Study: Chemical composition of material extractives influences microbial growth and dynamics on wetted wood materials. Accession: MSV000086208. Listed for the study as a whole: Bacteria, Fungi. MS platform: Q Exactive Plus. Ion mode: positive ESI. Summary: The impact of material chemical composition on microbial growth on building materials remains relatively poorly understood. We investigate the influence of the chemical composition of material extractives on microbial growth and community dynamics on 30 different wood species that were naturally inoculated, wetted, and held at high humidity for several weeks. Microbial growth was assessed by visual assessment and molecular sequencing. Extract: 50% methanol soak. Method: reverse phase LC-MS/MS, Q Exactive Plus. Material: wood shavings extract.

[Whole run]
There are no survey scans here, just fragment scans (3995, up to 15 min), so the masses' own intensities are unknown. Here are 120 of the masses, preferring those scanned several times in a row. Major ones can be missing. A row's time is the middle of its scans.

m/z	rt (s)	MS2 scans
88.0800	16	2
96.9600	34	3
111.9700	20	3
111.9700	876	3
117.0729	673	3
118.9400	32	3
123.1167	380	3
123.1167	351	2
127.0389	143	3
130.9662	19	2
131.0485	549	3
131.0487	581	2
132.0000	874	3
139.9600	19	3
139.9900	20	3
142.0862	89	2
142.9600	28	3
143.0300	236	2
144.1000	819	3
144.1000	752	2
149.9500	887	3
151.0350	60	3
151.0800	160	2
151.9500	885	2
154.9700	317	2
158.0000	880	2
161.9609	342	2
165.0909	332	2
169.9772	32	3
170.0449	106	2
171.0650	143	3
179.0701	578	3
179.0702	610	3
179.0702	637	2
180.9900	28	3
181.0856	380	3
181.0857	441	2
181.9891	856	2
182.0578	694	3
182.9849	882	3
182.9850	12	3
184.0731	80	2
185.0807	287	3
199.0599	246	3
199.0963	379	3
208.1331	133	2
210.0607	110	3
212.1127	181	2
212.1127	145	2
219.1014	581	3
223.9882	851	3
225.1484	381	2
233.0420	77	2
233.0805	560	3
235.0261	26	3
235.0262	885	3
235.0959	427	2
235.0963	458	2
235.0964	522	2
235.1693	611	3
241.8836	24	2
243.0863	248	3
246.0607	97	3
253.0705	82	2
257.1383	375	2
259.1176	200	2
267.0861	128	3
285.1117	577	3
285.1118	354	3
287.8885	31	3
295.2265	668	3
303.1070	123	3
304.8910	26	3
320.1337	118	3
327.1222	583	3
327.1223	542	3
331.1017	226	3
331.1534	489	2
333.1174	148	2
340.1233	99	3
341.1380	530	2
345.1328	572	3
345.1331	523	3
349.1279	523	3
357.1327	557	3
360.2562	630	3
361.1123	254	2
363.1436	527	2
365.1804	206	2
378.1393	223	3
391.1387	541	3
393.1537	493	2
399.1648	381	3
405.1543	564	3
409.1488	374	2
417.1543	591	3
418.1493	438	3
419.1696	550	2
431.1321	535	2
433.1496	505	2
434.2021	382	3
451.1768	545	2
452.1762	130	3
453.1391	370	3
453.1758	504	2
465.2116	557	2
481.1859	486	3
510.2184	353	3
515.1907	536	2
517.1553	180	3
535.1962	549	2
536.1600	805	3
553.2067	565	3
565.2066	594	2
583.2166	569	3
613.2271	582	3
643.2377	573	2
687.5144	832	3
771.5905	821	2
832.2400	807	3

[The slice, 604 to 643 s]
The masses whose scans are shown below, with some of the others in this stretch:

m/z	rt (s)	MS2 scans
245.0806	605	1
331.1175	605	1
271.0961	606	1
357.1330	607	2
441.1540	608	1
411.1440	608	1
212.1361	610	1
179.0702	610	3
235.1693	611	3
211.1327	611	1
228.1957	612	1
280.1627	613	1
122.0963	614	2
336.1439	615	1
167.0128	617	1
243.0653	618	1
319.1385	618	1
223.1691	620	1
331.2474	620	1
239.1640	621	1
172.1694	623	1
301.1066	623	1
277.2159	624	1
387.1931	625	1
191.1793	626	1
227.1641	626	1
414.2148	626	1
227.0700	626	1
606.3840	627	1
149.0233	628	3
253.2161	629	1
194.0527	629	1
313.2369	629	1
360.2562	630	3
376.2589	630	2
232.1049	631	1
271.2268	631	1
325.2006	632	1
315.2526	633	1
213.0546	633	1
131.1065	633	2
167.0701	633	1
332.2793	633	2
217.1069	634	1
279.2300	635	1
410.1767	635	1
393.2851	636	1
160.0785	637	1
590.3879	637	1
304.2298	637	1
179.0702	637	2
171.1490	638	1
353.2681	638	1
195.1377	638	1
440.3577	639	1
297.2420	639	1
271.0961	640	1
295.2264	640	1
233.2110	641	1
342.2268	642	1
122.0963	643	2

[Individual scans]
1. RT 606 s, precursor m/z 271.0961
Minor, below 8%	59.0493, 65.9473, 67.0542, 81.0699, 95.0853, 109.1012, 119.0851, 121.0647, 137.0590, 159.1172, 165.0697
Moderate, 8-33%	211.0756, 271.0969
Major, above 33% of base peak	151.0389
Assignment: Likely formula C16H14O4 ([M+H]+, ion C16H15O4+). Estimated probability 0.72.
Annotated peaks: 271.0969 = C16H15O4+ precursor; 211.0756 = C14H11O2+ loss of C2H4O2; 165.0697 = C13H9+; 151.0389 = C8H7O3+; 137.0590 = C8H9O2+; 121.0647 = C8H9O+; 119.0851 = C9H11+; 81.0699 = C6H9+; 59.0493 = C3H7O+

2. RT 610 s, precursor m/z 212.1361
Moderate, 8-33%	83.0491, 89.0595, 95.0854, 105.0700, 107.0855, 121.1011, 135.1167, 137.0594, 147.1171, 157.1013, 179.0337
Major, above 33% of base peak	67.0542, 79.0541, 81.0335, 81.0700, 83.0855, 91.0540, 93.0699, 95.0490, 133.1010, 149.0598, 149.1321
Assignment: Best ion formula, uncertain: C12H19O3+. What was isolated is the M+1 isotope of that ion. Estimated probability 0.86.

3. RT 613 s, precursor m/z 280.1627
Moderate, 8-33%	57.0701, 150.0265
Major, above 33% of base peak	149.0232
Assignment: Tentatively Dibutyl phthalate, CCCCOC(=O)c1ccccc1C(=O)OCCCC or a related isomer (C16H22O4, [M+H]+). Estimated probability 0.52. Likely class: Benzene and substituted derivatives. What was isolated is the M+1 isotope of that ion.

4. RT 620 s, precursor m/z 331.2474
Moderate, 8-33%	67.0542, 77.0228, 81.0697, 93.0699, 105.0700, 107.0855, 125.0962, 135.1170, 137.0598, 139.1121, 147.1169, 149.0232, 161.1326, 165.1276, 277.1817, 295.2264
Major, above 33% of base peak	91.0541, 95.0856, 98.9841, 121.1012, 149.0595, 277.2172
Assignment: Likely formula C18H34O5 ([M+H]+, ion C18H35O5+). Estimated probability 0.89.
Annotated peaks: 295.2264 = C18H31O3+ loss of 2 H2O; 277.2172 = C18H29O2+ loss of 3 H2O; 165.1276 = C11H17O+; 161.1326 = C12H17+; 149.0595 = C9H9O2+; 147.1169 = C11H15+; 139.1121 = C9H15O+; 137.0598 = C8H9O2+; 135.1170 = C10H15+; 125.0962 = C8H13O+; 121.1012 = C9H13+; 107.0855 = C8H11+; 105.0700 = C8H9+; 95.0856 = C7H11+; 93.0699 = C7H9+; 91.0541 = C7H7+; 81.0697 = C6H9+; 77.0228 = C2H5O3+; 67.0542 = C5H7+

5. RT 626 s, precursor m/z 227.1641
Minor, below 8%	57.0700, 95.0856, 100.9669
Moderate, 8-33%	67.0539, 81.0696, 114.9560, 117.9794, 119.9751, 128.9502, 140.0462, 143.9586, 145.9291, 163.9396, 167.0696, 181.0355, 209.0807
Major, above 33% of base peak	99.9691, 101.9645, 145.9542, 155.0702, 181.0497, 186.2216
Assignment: Likely formula C13H22O3 ([M+H]+, ion C13H23O3+).

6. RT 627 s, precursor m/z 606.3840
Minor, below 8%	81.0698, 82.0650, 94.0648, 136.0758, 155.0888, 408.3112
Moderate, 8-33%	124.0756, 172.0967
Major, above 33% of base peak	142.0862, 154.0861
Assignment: Formula candidates: C30H56NO11+, score 0.55. Under C30H56NO11+: assigned product ions: 172.0967 C8H14NO3+, 154.0861 C8H12NO2+.

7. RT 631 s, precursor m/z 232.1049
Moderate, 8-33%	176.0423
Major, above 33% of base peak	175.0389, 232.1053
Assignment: Likely formula C14H14O3 ([M+H]+, ion C14H15O3+). Estimated probability 0.71. Likely class: Coumarins and derivatives. What was isolated is the M+1 isotope of that ion.

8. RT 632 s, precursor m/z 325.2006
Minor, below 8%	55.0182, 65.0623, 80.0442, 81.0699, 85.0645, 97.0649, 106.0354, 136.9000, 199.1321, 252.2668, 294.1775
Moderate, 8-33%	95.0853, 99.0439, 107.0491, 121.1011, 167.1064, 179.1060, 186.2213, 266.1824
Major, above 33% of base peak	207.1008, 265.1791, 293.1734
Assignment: Likely formula C18H28O5 ([M+H]+, ion C18H29O5+). Estimated probability 0.86.
Annotated peaks: 293.1734 = C17H25O4+ loss of CH4O; 265.1791 = C16H25O3+ loss of C2H4O2; 207.1008 = C12H15O3+; 199.1321 = C11H19O3+; 179.1060 = C11H15O2+; 167.1064 = C10H15O2+; 121.1011 = C9H13+; 107.0491 = C7H7O+; 99.0439 = C5H7O2+; 97.0649 = C6H9O+; 95.0853 = C7H11+; 85.0645 = C5H9O+; 81.0699 = C6H9+; 55.0182 = C3H3O+

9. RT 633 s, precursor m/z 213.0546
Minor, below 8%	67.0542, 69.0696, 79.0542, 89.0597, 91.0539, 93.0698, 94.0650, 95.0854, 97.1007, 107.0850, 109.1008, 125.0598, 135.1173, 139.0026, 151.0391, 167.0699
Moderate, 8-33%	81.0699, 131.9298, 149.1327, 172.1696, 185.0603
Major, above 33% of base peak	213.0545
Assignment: Best ion formula, uncertain: C13H9O3+. Another ion of the same compound would help confirm this.

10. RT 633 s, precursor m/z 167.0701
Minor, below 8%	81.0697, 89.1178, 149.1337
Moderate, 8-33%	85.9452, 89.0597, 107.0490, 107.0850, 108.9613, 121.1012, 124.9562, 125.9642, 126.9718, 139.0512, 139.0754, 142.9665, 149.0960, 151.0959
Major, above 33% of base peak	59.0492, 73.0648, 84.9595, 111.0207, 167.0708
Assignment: Likely formula C9H10O3 ([M+H]+, ion C9H11O3+).

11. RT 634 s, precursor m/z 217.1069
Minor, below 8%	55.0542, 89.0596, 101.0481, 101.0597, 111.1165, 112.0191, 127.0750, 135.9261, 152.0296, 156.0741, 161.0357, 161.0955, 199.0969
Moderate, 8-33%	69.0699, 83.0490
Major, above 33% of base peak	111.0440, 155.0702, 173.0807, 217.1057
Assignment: Tentatively Lactone G (AA-DEG), O=C1CCCCC(=O)OCCOCCO1 (C10H16O5, [M+H]+). Estimated probability 0.66.
Annotated peaks: 217.1057 = C10H17O5+ precursor; 199.0969 = C10H15O4+ loss of H2O; 173.0807 = C8H13O4+ loss of C2H4O; 155.0702 = C8H11O3+ loss of C2H6O2; 127.0750 = C7H11O2+ loss of C3H6O3; 111.1165 = C8H15+; 111.0440 = C6H7O2+; 101.0597 = C5H9O2+; 83.0490 = C5H7O+; 69.0699 = C5H9+
Candidates, with the chance of each: Lactone G (AA-DEG), O=C1CCCCC(=O)OCCOCCO1 as [M+H]+ (66%); bis(2-hydroxyethyl) hexanedioate, O=C(CCCCC(=O)OCCO)OCCO as [M+H-H2O]+ (7%); 6-[2-(2-hydroxyethoxy)ethoxy]-6-oxohexanoic acid, O=C(O)CCCCC(=O)OCCOCCO as [M+H-H2O]+ (6%); none of these (21%)

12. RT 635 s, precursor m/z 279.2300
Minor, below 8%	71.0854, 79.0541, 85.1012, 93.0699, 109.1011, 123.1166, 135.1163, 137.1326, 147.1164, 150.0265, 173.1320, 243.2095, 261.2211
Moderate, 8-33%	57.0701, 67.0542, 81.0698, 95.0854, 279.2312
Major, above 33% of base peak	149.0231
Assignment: Best ion formula, uncertain: C18H31O2+. Much of the strong signal is not assigned to this ion.

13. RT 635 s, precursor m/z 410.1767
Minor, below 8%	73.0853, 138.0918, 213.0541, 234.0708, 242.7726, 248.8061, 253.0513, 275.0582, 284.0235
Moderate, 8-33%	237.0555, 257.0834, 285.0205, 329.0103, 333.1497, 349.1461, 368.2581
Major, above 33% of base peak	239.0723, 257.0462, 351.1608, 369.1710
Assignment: Fragments with one fitting formula: 138.0918 C8H12NO+. Formula candidates: C27H24NO3+, score 0.17.

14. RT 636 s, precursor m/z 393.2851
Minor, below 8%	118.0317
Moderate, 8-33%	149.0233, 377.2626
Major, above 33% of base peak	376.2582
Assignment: Best ion formula, uncertain: C21H37N4O3+. Estimated probability 0.64.
Annotated peaks: 376.2582 = C21H34N3O3+ loss of NH3; 149.0233 = C8H5O3+
Candidates for C21H33N3O3 [M+NH4]+, with the chance of each: CC(C)(C)C(=O)Nc1cc(NC(=O)C(C)(C)C)cc(NC(=O)C(C)(C)C)c1 (25%); none of these (75%)

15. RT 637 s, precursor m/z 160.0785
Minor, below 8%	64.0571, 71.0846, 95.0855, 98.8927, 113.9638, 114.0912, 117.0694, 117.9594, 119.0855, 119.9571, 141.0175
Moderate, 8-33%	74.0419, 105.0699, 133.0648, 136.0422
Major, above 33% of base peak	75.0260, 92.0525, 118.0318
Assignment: Best ion formula, uncertain: C7H14NOS+. Estimated probability 0.57.
Annotated peaks: 118.0318 = C4H8NOS+ loss of C3H6; 114.0912 = C6H12NO+ loss of CH2S; 95.0855 = C7H11+ loss of H3NOS; 92.0525 = C3H10NS+ loss of C4H4O; 75.0260 = C3H7S+ loss of C4H7NO

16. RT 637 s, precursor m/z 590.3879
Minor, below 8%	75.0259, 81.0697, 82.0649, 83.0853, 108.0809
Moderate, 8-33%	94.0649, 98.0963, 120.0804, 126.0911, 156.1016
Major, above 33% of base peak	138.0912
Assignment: Fragments with one fitting formula: 120.0804 C8H10N+, 98.0963 C6H12N+, 94.0649 C6H8N+. Formula candidates: C30H56NO10+, score 0.19.

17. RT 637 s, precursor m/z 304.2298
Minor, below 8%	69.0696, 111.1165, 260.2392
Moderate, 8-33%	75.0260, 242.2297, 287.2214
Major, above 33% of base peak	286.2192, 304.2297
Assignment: Neutral losses: H2O to 286.2192. Formula candidates: C16H34NO2S+, score 0.38.

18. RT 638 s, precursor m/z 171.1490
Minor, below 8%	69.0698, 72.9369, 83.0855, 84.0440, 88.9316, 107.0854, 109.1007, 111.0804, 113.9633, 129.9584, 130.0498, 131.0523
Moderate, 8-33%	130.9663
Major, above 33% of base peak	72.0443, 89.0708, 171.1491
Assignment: Tentatively 3-Cyclohexyl-1,1-dimethylurea, CN(C)C(=O)NC1CCCCC1 or a related isomer (C9H18N2O, [M+H]+). Estimated probability 0.55.
Annotated peaks: 171.1491 = C9H19N2O+ precursor; 111.0804 = C7H11O+ loss of C2H8N2; 109.1007 = C8H13+ loss of CH6N2O; 107.0854 = C8H11+; 89.0708 = C3H9N2O+ loss of C6H10; 83.0855 = C6H11+ loss of C3H8N2O; 72.0443 = C3H6NO+ loss of C6H13N; 69.0698 = C5H9+
Candidates for C9H18N2O [M+H]+, with the chance of each: 3-Cyclohexyl-1,1-dimethylurea, CN(C)C(=O)NC1CCCCC1 (32%); none of these (68%)

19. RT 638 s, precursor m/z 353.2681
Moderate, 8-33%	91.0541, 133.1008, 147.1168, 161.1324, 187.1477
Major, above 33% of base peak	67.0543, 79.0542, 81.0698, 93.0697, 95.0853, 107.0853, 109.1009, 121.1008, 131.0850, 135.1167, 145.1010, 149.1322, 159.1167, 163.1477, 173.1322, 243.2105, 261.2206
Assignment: A weak lead: MG 18:3, C21H36O4, [M+H]+. Estimated probability 0.57.
Annotated peaks: 261.2206 = C18H29O+ loss of C3H8O3; 243.2105 = C18H27+; 187.1477 = C14H19+; 173.1322 = C13H17+; 163.1477 = C12H19+; 161.1324 = C12H17+; 159.1167 = C12H15+; 149.1322 = C11H17+; 147.1168 = C11H15+; 145.1010 = C11H13+; 135.1167 = C10H15+; 133.1008 = C10H13+; 131.0850 = C10H11+; 121.1008 = C9H13+; 109.1009 = C8H13+; 107.0853 = C8H11+; 95.0853 = C7H11+; 93.0697 = C7H9+; 91.0541 = C7H7+; 81.0698 = C6H9+; 79.0542 = C6H7+; 67.0543 = C5H7+

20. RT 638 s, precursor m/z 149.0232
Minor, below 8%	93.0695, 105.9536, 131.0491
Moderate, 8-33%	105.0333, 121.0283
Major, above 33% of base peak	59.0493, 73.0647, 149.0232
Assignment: Ion formula C8H5O3+; adduct and structure open. May be an in-source fragment.

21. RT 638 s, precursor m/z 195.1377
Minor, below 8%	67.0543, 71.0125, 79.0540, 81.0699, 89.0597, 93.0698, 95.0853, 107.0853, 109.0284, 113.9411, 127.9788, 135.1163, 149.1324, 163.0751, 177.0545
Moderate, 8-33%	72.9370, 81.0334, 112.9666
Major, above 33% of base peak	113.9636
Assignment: Ion formula C12H19O2+; adduct and structure open. Much of the strong signal is not assigned to this ion.

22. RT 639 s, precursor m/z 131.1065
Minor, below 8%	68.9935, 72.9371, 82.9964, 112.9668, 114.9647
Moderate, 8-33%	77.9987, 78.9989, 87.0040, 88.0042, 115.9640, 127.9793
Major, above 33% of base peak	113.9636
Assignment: Best ion formula, uncertain: C7H15O2+. This spectrum alone may not be enough to confirm it. Much of the strong signal is not assigned to this ion.

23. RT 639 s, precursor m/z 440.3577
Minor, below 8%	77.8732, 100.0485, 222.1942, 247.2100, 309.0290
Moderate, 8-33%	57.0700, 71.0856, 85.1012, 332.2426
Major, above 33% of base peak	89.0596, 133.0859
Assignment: Tentatively CCCCCCCCCCOCCOCCOCCOCCOCCOCCO or a related isomer (C22H46O7, [M+NH4]+). Estimated probability 0.60. Likely class: Organooxygen compounds.
Annotated peaks: 133.0859 = C6H13O3+; 89.0596 = C4H9O2+; 85.1012 = C6H13+; 71.0856 = C5H11+; 57.0700 = C4H9+

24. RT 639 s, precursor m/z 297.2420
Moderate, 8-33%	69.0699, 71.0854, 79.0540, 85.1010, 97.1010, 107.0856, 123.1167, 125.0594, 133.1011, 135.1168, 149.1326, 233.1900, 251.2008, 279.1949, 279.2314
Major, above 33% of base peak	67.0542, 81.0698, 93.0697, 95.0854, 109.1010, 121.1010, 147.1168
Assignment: A weak lead: FA 18:1;O2, C18H34O4, [M+H-H2O]+. Estimated probability 0.54.
Annotated peaks: 279.2314 = C18H31O2+ loss of H2O; 251.2008 = C16H27O2+ loss of C2H6O; 233.1900 = C16H25O+; 149.1326 = C11H17+; 147.1168 = C11H15+; 135.1168 = C10H15+; 133.1011 = C10H13+; 125.0594 = C7H9O2+; 123.1167 = C9H15+; 121.1010 = C9H13+; 109.1010 = C8H13+; 107.0856 = C8H11+; 97.1010 = C7H13+; 95.0854 = C7H11+; 93.0697 = C7H9+; 85.1010 = C6H13+; 81.0698 = C6H9+; 79.0540 = C6H7+; 71.0854 = C5H11+; 69.0699 = C5H9+; 67.0542 = C5H7+

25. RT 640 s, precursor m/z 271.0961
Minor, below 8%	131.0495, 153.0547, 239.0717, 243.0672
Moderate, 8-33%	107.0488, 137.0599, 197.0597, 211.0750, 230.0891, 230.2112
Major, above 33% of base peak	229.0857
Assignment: Likely formula C16H14O4 ([M+H]+, ion C16H15O4+). Estimated probability 0.73.
Annotated peaks: 229.0857 = C14H13O3+ loss of C2H2O; 211.0750 = C14H11O2+ loss of C2H4O2; 197.0597 = C13H9O2+ loss of C3H6O2; 153.0547 = C8H9O3+; 137.0599 = C8H9O2+; 107.0488 = C7H7O+

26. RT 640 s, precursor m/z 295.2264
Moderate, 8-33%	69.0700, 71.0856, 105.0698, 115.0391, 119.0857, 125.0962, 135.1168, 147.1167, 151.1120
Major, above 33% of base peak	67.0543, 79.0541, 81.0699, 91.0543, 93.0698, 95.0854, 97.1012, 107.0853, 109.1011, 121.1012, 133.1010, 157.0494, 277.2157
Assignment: Likely formula C18H30O3 ([M+H]+, ion C18H31O3+). Estimated probability 0.83. Likely class: Fatty Acyls.
Annotated peaks: 277.2157 = C18H29O2+ loss of H2O; 151.1120 = C10H15O+; 147.1167 = C11H15+; 135.1168 = C10H15+; 133.1010 = C10H13+; 125.0962 = C8H13O+; 121.1012 = C9H13+; 119.0857 = C9H11+; 115.0391 = C5H7O3+; 109.1011 = C8H13+; 107.0853 = C8H11+; 105.0698 = C8H9+; 97.1012 = C7H13+; 95.0854 = C7H11+; 93.0698 = C7H9+; 91.0543 = C7H7+; 81.0699 = C6H9+; 79.0541 = C6H7+; 71.0856 = C5H11+; 69.0700 = C5H9+; 67.0543 = C5H7+

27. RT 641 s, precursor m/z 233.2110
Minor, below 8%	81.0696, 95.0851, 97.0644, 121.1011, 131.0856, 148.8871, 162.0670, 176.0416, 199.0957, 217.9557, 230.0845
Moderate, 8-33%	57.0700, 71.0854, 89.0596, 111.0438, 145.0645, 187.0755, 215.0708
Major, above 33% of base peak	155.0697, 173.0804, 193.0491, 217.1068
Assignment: Best ion formula, uncertain: C13H29O3+. This spectrum alone may not be enough to confirm it. Much of the strong signal is not assigned to this ion.

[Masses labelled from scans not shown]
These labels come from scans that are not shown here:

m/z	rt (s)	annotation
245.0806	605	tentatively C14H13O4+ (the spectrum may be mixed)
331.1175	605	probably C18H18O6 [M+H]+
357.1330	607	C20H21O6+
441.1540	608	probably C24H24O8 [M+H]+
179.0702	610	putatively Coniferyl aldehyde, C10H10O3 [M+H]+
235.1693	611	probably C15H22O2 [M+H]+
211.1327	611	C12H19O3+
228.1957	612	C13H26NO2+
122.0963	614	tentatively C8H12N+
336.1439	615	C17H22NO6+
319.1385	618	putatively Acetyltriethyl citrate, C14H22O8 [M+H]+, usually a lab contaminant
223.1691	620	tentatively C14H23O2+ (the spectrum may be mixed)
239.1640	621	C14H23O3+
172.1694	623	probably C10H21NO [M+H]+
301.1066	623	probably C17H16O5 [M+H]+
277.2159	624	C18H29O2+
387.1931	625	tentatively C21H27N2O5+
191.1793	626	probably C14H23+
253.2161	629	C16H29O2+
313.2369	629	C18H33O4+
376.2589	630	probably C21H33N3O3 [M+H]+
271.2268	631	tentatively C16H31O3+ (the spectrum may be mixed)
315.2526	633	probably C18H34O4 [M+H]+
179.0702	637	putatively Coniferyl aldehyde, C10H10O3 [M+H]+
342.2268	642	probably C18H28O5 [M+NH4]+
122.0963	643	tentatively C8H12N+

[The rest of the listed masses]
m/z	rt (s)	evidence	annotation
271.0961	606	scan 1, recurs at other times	probably C16H14O4 [M+H]+ (perhaps background, or a peak's tail)
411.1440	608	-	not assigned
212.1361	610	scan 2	perhaps an isotope peak of C12H19O3+
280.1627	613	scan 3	perhaps an isotope peak of C16H23O4+
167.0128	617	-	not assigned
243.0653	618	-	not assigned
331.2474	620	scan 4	probably C18H34O5 [M+H]+
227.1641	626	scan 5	probably C13H22O3 [M+H]+
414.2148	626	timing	probably [M+K]+ of the molecule that gives 376.2589 (C21H33N3O3)
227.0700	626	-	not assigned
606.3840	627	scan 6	not assigned
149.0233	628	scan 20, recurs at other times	probably C8H5O3+ (perhaps background, or a peak's tail)
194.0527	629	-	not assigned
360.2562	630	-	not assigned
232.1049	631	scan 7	perhaps an isotope peak of C14H15O3+
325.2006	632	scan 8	probably C18H28O5 [M+H]+
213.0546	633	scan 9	tentatively C13H9O3+
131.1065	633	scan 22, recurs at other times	tentatively C7H15O2+ (the spectrum may be mixed) (perhaps background, or a peak's tail)
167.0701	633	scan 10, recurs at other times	probably C9H10O3 [M+H]+ (perhaps background, or a peak's tail)
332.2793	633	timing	probably [M+NH4]+ of the molecule that gives 315.2526 (C18H34O4)
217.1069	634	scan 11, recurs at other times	tentatively Lactone G (AA-DEG), C10H16O5 [M+H]+, usually a lab contaminant (perhaps background, or a peak's tail)
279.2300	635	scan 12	tentatively C18H31O2+ (the spectrum may be mixed)
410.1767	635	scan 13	not assigned
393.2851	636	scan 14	tentatively C21H37N4O3+
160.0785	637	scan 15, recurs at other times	tentatively C7H14NOS+ (perhaps background, or a peak's tail)
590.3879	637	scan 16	not assigned
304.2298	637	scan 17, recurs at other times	not assigned (perhaps background, or a peak's tail)
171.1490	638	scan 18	tentatively 3-Cyclohexyl-1,1-dimethylurea or an isomer, C9H18N2O [M+H]+
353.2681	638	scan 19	tentatively MG 18:3, C21H36O4 [M+H]+
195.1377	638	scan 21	probably C12H19O2+ (the spectrum may be mixed)
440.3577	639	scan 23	tentatively CCCCCCCCCCOCCOCCOCCOCCOCCOCCO or an isomer, C22H46O7 [M+NH4]+, usually a lab contaminant
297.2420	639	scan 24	tentatively FA 18:1;O2, C18H34O4 [M+H-H2O]+
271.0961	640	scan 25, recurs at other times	probably C16H14O4 [M+H]+ (perhaps background, or a peak's tail)
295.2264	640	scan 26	probably C18H30O3 [M+H]+
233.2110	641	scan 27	tentatively C13H29O3+ (the spectrum may be mixed)

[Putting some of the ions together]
- At 630 s, 2 masses probably come from one molecule, C21H33N3O3: 376.2589 [M+H]+ and 414.2148 [M+K]+.
- At 633 s, 2 masses probably come from one molecule, C18H34O4: 315.2526 [M+H]+ and 332.2793 [M+NH4]+.